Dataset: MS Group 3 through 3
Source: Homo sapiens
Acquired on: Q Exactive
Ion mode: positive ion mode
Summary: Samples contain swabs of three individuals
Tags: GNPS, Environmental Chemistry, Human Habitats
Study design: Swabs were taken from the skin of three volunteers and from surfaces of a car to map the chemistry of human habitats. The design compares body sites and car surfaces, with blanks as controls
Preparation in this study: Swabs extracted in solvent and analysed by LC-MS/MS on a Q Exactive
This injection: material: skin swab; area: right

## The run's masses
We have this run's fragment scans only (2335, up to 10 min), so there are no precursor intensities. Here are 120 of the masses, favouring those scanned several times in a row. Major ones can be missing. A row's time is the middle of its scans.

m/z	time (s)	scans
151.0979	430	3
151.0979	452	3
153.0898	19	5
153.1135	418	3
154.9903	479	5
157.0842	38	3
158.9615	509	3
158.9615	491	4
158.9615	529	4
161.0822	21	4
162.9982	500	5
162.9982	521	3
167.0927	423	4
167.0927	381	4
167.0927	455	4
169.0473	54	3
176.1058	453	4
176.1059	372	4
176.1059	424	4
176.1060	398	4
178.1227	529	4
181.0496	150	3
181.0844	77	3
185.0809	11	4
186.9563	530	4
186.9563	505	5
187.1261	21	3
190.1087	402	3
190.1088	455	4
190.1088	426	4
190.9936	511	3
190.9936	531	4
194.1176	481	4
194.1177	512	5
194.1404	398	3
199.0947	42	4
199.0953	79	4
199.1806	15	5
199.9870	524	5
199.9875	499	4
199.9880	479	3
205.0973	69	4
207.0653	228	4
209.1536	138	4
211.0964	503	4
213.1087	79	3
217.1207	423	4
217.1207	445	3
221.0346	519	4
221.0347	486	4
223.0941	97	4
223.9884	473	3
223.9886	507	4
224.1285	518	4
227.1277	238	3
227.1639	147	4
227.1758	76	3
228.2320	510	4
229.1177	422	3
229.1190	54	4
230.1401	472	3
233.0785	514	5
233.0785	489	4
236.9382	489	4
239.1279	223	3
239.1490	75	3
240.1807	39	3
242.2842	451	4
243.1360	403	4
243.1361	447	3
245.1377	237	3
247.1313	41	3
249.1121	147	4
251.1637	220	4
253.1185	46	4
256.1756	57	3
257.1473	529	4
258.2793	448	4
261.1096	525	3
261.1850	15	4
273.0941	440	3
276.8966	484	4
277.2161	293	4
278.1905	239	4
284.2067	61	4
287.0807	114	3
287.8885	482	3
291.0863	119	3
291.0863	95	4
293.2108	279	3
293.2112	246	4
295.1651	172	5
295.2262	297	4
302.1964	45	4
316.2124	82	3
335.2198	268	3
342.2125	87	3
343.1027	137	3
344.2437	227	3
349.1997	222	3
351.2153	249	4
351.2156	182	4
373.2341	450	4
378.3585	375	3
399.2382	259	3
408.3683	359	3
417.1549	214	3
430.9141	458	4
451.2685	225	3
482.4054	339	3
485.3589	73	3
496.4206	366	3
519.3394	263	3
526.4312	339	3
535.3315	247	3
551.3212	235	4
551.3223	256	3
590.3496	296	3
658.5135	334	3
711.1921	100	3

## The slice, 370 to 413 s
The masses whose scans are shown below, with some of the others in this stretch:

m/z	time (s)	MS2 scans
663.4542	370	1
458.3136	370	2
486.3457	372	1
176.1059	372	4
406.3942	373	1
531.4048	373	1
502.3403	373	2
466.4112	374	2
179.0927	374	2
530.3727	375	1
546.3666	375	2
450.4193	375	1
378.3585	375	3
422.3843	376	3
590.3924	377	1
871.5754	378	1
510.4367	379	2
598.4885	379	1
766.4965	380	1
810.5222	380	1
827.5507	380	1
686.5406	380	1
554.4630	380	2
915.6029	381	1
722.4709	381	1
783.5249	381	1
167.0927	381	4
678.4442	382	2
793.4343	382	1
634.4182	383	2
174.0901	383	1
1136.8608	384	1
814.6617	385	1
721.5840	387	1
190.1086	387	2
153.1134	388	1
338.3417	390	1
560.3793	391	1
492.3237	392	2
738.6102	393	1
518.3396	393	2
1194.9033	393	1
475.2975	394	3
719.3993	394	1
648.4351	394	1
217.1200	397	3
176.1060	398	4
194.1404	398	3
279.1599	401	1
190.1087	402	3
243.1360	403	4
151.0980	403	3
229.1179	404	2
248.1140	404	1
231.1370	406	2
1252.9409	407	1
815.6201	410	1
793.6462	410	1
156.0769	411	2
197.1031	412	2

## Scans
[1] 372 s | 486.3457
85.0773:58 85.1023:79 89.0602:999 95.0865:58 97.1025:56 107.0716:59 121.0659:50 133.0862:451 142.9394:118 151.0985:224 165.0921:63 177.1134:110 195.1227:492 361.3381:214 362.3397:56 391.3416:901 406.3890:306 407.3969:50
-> Tentative composition C23H52NO7S+. Confidence 0.58.
Fragment ions:
  391.3416 = C22H47O5+ (CH5NO2S lost)
  195.1227 = C8H19O5+
  177.1134 = C8H17O4+
  165.0921 = C10H13O2+
  151.0985 = C9H13NO+•
  133.0862 = C6H13O3+
  121.0659 = C8H9O+
  95.0865 = C7H11+
  89.0602 = C4H9O2+
  85.1023 = C6H13+

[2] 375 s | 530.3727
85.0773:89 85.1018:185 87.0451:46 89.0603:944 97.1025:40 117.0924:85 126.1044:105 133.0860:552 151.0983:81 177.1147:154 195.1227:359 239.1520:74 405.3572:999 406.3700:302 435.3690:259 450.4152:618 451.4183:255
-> Neutral losses: SO3 to 450.4152. By mass alone: 89.0603 C4H9O2+, 85.1018 C6H13+. Possible markers: 89.0603 (polyethylene glycol unit).

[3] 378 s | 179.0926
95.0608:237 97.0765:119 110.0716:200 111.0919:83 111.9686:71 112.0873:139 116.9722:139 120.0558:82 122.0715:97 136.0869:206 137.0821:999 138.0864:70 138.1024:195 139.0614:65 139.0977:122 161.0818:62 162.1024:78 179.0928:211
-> Likely formula C8H10N4O ([M+H]+, ion C8H11N4O+). Confidence 0.83.
Fragment ions:
  179.0928 = C8H11N4O+ precursor
  161.0818 = C8H9N4+ (H2O lost)
  139.0614 = C5H7N4O+ (C3H4 lost)
  137.0821 = C6H9N4+ (C2H2O lost)
  136.0869 = C7H10N3+ (HNCO lost)
  122.0715 = C6H8N3+ (C2H3NO lost)
  120.0558 = C6H6N3+ (C2H5NO lost)
  112.0873 = C5H10N3+ (C3HNO lost)
  111.0919 = C6H11N2+ (C2N2O lost)
  110.0716 = C5H8N3+ (C3H3NO lost)
  97.0765 = C5H9N2+ (C3H2N2O lost)
  95.0608 = C5H7N2+ (C3H4N2O lost)

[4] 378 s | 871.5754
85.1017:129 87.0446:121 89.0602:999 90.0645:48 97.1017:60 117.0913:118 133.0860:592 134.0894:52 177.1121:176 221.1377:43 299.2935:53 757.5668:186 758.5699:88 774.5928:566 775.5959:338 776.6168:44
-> By mass alone: 117.0913 C6H13O2+, 97.1017 C7H13+, 89.0602 C4H9O2+, 87.0446 C4H7O2+, 85.1017 C6H13+. Possible markers: 89.0602 (polyethylene glycol unit).

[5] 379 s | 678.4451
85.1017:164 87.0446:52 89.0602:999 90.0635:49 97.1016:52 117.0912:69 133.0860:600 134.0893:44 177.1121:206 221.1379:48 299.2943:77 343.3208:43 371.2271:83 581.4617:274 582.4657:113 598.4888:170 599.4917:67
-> Likely formula C31H64O12S ([M+NH4]+, ion C31H68NO12S+). Confidence 0.78.
Possible structures for C31H64O12S [M+NH4]+ (probability):
  CCCCCCCCCCCCCCCOCCOCCOCCOCCOCCOCCOCCOCCOS(=O)(=O)O (in silico), p=0.17
  not listed, p=0.83
Fragment ions:
  581.4617 = C31H65O9+ (H3NO3S lost)
  343.3208 = C21H43O3+
  299.2943 = C19H39O2+
  221.1379 = C10H21O5+
  177.1121 = C8H17O4+
  133.0860 = C6H13O3+
  117.0912 = C6H13O2+
  97.1016 = C7H13+
  89.0602 = C4H9O2+
  87.0446 = C4H7O2+
  85.1017 = C6H13+

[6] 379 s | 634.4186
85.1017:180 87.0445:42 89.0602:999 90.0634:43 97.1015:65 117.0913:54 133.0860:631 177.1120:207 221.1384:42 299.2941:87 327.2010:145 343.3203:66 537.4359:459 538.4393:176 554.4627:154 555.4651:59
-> Likely formula C29H60O11S ([M+NH4]+, ion C29H64NO11S+). Confidence 0.87.
Possible structures for C29H60O11S [M+NH4]+ (probability):
  CCCCCCCCCCCCCCCOCCOCCOCCOCCOCCOCCOCCOS(=O)(=O)O (in silico), p=0.15
  not listed, p=0.85
Fragment ions:
  537.4359 = C29H61O8+ (H3NO3S lost)
  343.3203 = C21H43O3+
  299.2941 = C19H39O2+
  221.1384 = C10H21O5+
  177.1120 = C8H17O4+
  133.0860 = C6H13O3+
  117.0913 = C6H13O2+
  97.1015 = C7H13+
  89.0602 = C4H9O2+
  87.0445 = C4H7O2+
  85.1017 = C6H13+

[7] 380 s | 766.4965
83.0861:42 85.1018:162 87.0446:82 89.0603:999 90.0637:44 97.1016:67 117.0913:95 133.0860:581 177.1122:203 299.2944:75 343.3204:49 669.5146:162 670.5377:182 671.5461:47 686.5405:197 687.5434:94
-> Neutral losses: SO3 to 686.5405. By mass alone: 117.0913 C6H13O2+, 97.1016 C7H13+, 89.0603 C4H9O2+, 87.0446 C4H7O2+, 85.1018 C6H13+. Possible markers: 89.0603 (polyethylene glycol unit).

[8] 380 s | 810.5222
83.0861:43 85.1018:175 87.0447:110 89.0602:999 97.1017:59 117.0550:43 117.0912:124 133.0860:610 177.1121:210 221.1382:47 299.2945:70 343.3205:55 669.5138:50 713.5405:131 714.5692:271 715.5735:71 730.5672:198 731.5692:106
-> Neutral losses: SO3 to 730.5672. By mass alone: 117.0912 C6H13O2+, 97.1017 C7H13+, 89.0602 C4H9O2+, 87.0447 C4H7O2+, 85.1018 C6H13+. Possible markers: 89.0602 (polyethylene glycol unit).

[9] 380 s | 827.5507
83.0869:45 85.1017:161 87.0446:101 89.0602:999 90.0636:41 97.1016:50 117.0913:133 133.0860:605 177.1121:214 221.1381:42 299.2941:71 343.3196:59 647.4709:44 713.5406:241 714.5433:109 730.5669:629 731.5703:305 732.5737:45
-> By mass alone: 117.0913 C6H13O2+, 97.1016 C7H13+, 89.0602 C4H9O2+, 87.0446 C4H7O2+, 85.1017 C6H13+. Possible markers: 89.0602 (polyethylene glycol unit).

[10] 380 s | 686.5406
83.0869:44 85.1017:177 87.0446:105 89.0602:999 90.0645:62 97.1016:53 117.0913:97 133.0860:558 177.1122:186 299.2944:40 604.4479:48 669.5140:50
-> [M+NH4]+ of C35H72O11; a weak lead is CCCCCCCCCCCCCCCOCCOCCOCCOCCOCCOCCOCCOCCOCCOCCO or something close to it. Confidence 0.52. Likely class: Organooxygen compounds.
Possible structures for C35H72O11 [M+NH4]+ (probability):
  CCCCCCCCCCCCCCCOCCOCCOCCOCCOCCOCCOCCOCCOCCOCCO, p=0.37
  not listed, p=0.63
Fragment ions:
  669.5140 = C35H73O11+ (NH3 lost)
  299.2944 = C19H39O2+
  177.1122 = C8H17O4+
  133.0860 = C6H13O3+
  117.0913 = C6H13O2+
  97.1016 = C7H13+
  89.0602 = C4H9O2+
  87.0446 = C4H7O2+
  85.1017 = C6H13+

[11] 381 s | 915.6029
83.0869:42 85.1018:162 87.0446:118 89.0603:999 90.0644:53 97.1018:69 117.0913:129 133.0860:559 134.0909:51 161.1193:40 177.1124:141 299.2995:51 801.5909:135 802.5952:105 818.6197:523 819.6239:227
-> By mass alone: 117.0913 C6H13O2+, 97.1018 C7H13+, 89.0603 C4H9O2+, 87.0446 C4H7O2+, 85.1018 C6H13+. Possible markers: 89.0603 (polyethylene glycol unit).

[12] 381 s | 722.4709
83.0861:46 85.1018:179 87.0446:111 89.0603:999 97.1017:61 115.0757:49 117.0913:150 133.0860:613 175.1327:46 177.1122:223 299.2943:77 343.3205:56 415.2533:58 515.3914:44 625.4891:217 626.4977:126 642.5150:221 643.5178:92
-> Tentative formulas, best first: C38H70NNaO8P+ 0.08. Neutral losses: SO3 to 642.5150. By mass alone: 117.0913 C6H13O2+, 97.1017 C7H13+, 89.0603 C4H9O2+, 87.0446 C4H7O2+, 85.1018 C6H13+. Possible markers: 89.0603 (polyethylene glycol unit).

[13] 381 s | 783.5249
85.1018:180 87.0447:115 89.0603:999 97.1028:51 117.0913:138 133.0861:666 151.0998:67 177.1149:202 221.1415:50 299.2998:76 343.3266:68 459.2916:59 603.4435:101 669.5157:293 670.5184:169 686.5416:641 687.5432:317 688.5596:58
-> By mass alone: 117.0913 C6H13O2+, 89.0603 C4H9O2+, 87.0447 C4H7O2+, 85.1018 C6H13+. Possible markers: 89.0603 (polyethylene glycol unit).

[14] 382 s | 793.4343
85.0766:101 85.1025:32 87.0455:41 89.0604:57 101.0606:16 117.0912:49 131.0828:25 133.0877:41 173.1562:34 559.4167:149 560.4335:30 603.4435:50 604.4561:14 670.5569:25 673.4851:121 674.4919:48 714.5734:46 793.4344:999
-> By mass alone: 117.0912 C6H13O2+, 101.0606 C5H9O2+, 89.0604 C4H9O2+, 85.0766 C4H9N2+. Possible markers: 89.0604 (polyethylene glycol unit).

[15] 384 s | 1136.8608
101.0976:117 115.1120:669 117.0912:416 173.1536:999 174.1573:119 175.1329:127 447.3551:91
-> By mass alone: 117.0912 C6H13O2+, 115.1120 C7H15O+.

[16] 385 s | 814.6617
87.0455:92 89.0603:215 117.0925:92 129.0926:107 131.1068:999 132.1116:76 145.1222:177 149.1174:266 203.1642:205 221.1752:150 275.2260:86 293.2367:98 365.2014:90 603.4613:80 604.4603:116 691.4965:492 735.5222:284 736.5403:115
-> [M+NH4]+ of C43H88O12; a weak lead is CCCCCCCCCCCCCCCCCCOCCOCCOCCCCCOCCOCCOCCOCCOCCOCCOCCOCCO or something close to it. A better scan would help confirm this. Confidence 0.50.
Fragment ions:
  221.1752 = C11H25O4+
  203.1642 = C11H23O3+
  149.1174 = C7H17O3+
  145.1222 = C8H17O2+
  131.1068 = C7H15O2+

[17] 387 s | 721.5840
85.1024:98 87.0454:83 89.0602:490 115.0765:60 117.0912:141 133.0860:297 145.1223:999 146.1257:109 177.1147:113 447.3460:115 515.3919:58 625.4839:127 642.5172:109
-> By mass alone: 117.0912 C6H13O2+, 89.0602 C4H9O2+. Possible markers: 89.0602 (polyethylene glycol unit).

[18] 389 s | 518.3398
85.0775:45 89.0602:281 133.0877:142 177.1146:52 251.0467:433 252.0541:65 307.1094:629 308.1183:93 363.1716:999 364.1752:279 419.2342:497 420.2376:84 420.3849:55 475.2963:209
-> Tentative composition C30H49NO4P+. Confidence 0.70.
Fragment ions:
  475.2963 = C28H44O4P+ (C2H5N lost)
  419.2342 = C24H36O4P+ (C6H13N lost)
  363.1716 = C20H28O4P+
  307.1094 = C16H20O4P+
  251.0467 = C12H12O4P+

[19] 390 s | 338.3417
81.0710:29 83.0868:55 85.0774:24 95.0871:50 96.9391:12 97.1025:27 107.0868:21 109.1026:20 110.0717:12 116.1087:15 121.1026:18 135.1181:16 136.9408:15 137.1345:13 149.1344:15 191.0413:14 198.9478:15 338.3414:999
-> The ion is C22H44NO+. A better scan would help confirm this.

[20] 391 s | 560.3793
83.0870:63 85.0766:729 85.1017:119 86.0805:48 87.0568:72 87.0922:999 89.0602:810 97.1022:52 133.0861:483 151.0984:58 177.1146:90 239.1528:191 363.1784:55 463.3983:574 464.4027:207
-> By mass alone: 97.1022 C7H13+, 89.0602 C4H9O2+, 87.0922 C4H11N2+, 85.1017 C6H13+, 85.0766 C4H9N2+. Possible markers: 89.0602 (polyethylene glycol unit).

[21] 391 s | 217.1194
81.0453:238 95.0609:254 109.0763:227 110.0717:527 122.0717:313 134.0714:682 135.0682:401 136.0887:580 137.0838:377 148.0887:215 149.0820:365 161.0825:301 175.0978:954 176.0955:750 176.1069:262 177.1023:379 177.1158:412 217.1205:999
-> Tentative composition C10H13N6+. The call may need more than this one scan.

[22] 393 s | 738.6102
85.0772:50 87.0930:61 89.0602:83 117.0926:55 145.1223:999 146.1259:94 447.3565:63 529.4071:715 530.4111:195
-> Tentative composition C40H84NO10+. This ion alone may not settle the call. Confidence 0.54.
Fragment ions:
  145.1223 = C8H17O2+

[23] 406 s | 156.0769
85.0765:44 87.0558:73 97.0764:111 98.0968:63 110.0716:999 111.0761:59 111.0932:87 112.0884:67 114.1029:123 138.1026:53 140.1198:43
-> [M+H]+ of C6H9N3O2; best candidate, uncertain: histidine, NC(Cc1c[nH]cn1)C(=O)O. Confidence 0.54.
Possible structures for C6H9N3O2 [M+H]+ (probability):
  histidine, NC(Cc1c[nH]cn1)C(=O)O, p=0.54
  not listed, p=0.46
Fragment ions:
  110.0716 = C5H8N3+ (CH2O2 lost)
  97.0764 = C5H9N2+ (CHNO2 lost)
  87.0558 = C3H7N2O+ (C3H3NO lost)
  85.0765 = C4H9N2+ (C2HNO2 lost)

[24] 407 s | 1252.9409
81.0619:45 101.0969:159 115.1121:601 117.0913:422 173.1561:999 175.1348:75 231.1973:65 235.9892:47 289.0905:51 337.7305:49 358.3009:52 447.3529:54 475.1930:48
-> By mass alone: 117.0913 C6H13O2+, 115.1121 C7H15O+, 101.0969 C6H13O+.

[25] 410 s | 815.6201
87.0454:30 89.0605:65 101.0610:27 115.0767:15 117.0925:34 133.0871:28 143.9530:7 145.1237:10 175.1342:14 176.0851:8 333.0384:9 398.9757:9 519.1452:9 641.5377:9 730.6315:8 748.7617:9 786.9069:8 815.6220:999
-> By mass alone: 89.0605 C4H9O2+. Possible markers: 89.0605 (polyethylene glycol unit).

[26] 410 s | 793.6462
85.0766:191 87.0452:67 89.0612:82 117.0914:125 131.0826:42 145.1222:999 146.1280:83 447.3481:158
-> By mass alone: 117.0914 C6H13O2+, 85.0766 C4H9N2+.

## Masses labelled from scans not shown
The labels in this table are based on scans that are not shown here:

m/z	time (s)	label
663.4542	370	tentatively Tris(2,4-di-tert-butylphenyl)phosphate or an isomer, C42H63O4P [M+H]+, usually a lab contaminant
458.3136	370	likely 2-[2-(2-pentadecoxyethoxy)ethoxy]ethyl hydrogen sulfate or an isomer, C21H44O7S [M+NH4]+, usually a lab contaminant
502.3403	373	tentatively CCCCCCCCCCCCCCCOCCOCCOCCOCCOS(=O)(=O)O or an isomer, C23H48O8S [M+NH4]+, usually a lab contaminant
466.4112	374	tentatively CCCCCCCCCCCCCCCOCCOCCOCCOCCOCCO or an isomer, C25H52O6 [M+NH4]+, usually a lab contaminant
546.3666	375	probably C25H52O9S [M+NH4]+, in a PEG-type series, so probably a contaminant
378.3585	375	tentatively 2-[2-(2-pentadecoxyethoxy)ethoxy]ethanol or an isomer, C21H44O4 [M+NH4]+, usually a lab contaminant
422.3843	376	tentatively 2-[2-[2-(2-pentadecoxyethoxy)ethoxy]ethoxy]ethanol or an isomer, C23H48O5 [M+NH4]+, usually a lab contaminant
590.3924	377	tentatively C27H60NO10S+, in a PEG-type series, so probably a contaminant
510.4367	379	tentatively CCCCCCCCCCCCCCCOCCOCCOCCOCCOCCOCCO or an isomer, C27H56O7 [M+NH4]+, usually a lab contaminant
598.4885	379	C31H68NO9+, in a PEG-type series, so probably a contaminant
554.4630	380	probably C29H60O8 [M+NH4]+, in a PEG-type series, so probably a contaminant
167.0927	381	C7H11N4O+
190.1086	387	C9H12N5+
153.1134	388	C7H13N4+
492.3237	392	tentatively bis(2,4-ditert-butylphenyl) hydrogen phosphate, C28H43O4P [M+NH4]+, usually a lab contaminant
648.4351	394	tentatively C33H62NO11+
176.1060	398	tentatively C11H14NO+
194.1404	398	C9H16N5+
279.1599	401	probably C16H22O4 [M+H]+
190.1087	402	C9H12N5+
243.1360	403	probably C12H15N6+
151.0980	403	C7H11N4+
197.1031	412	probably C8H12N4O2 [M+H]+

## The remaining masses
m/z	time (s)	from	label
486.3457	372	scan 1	tentatively C23H52NO7S+
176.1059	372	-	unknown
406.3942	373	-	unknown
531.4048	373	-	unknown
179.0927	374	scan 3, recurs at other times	probably C8H10N4O [M+H]+ (perhaps background, or a peak's tail)
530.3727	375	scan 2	unknown
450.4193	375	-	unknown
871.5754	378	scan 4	unknown
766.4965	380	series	likely a PEG-type polymer or detergent, in a series with steps of C2H4O
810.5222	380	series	likely a PEG-type polymer or detergent, in a series with steps of C2H4O
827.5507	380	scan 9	unknown
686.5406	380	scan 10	tentatively CCCCCCCCCCCCCCCOCCOCCOCCOCCOCCOCCOCCOCCOCCOCCO or an isomer, C35H72O11 [M+NH4]+, usually a lab contaminant
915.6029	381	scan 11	unknown
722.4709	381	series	likely a PEG-type polymer or detergent, in a series with steps of C2H4O
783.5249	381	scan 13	unknown
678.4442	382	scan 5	probably C31H64O12S [M+NH4]+, in a PEG-type series, so probably a contaminant
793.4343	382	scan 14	unknown
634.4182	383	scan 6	probably C29H60O11S [M+NH4]+, in a PEG-type series, so probably a contaminant
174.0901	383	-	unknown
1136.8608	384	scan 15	unknown
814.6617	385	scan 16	tentatively CCCCCCCCCCCCCCCCCCOCCOCCOCCCCCOCCOCCOCCOCCOCCOCCOCCOCCO or an isomer, C43H88O12 [M+NH4]+, usually a lab contaminant
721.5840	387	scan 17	unknown
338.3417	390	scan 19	probably C22H44NO+
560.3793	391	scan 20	unknown
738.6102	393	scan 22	tentatively C40H84NO10+
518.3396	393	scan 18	tentatively C30H49NO4P+
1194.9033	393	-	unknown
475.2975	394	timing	probably [M+H]+ of the molecule that gives 492.3237 (C28H43O4P), usually a lab contaminant
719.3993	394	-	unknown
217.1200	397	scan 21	tentatively C10H13N6+
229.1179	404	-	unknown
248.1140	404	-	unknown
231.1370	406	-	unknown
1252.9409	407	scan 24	unknown
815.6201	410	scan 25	unknown
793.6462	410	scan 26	unknown
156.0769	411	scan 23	tentatively histidine, C6H9N3O2 [M+H]+

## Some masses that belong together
- At 392 s, 2 masses probably come from one molecule, tentatively bis(2,4-ditert-butylphenyl) hydrogen phosphate (C28H43O4P), usually a lab contaminant: 492.3237 [M+NH4]+ and 475.2975 [M+H]+.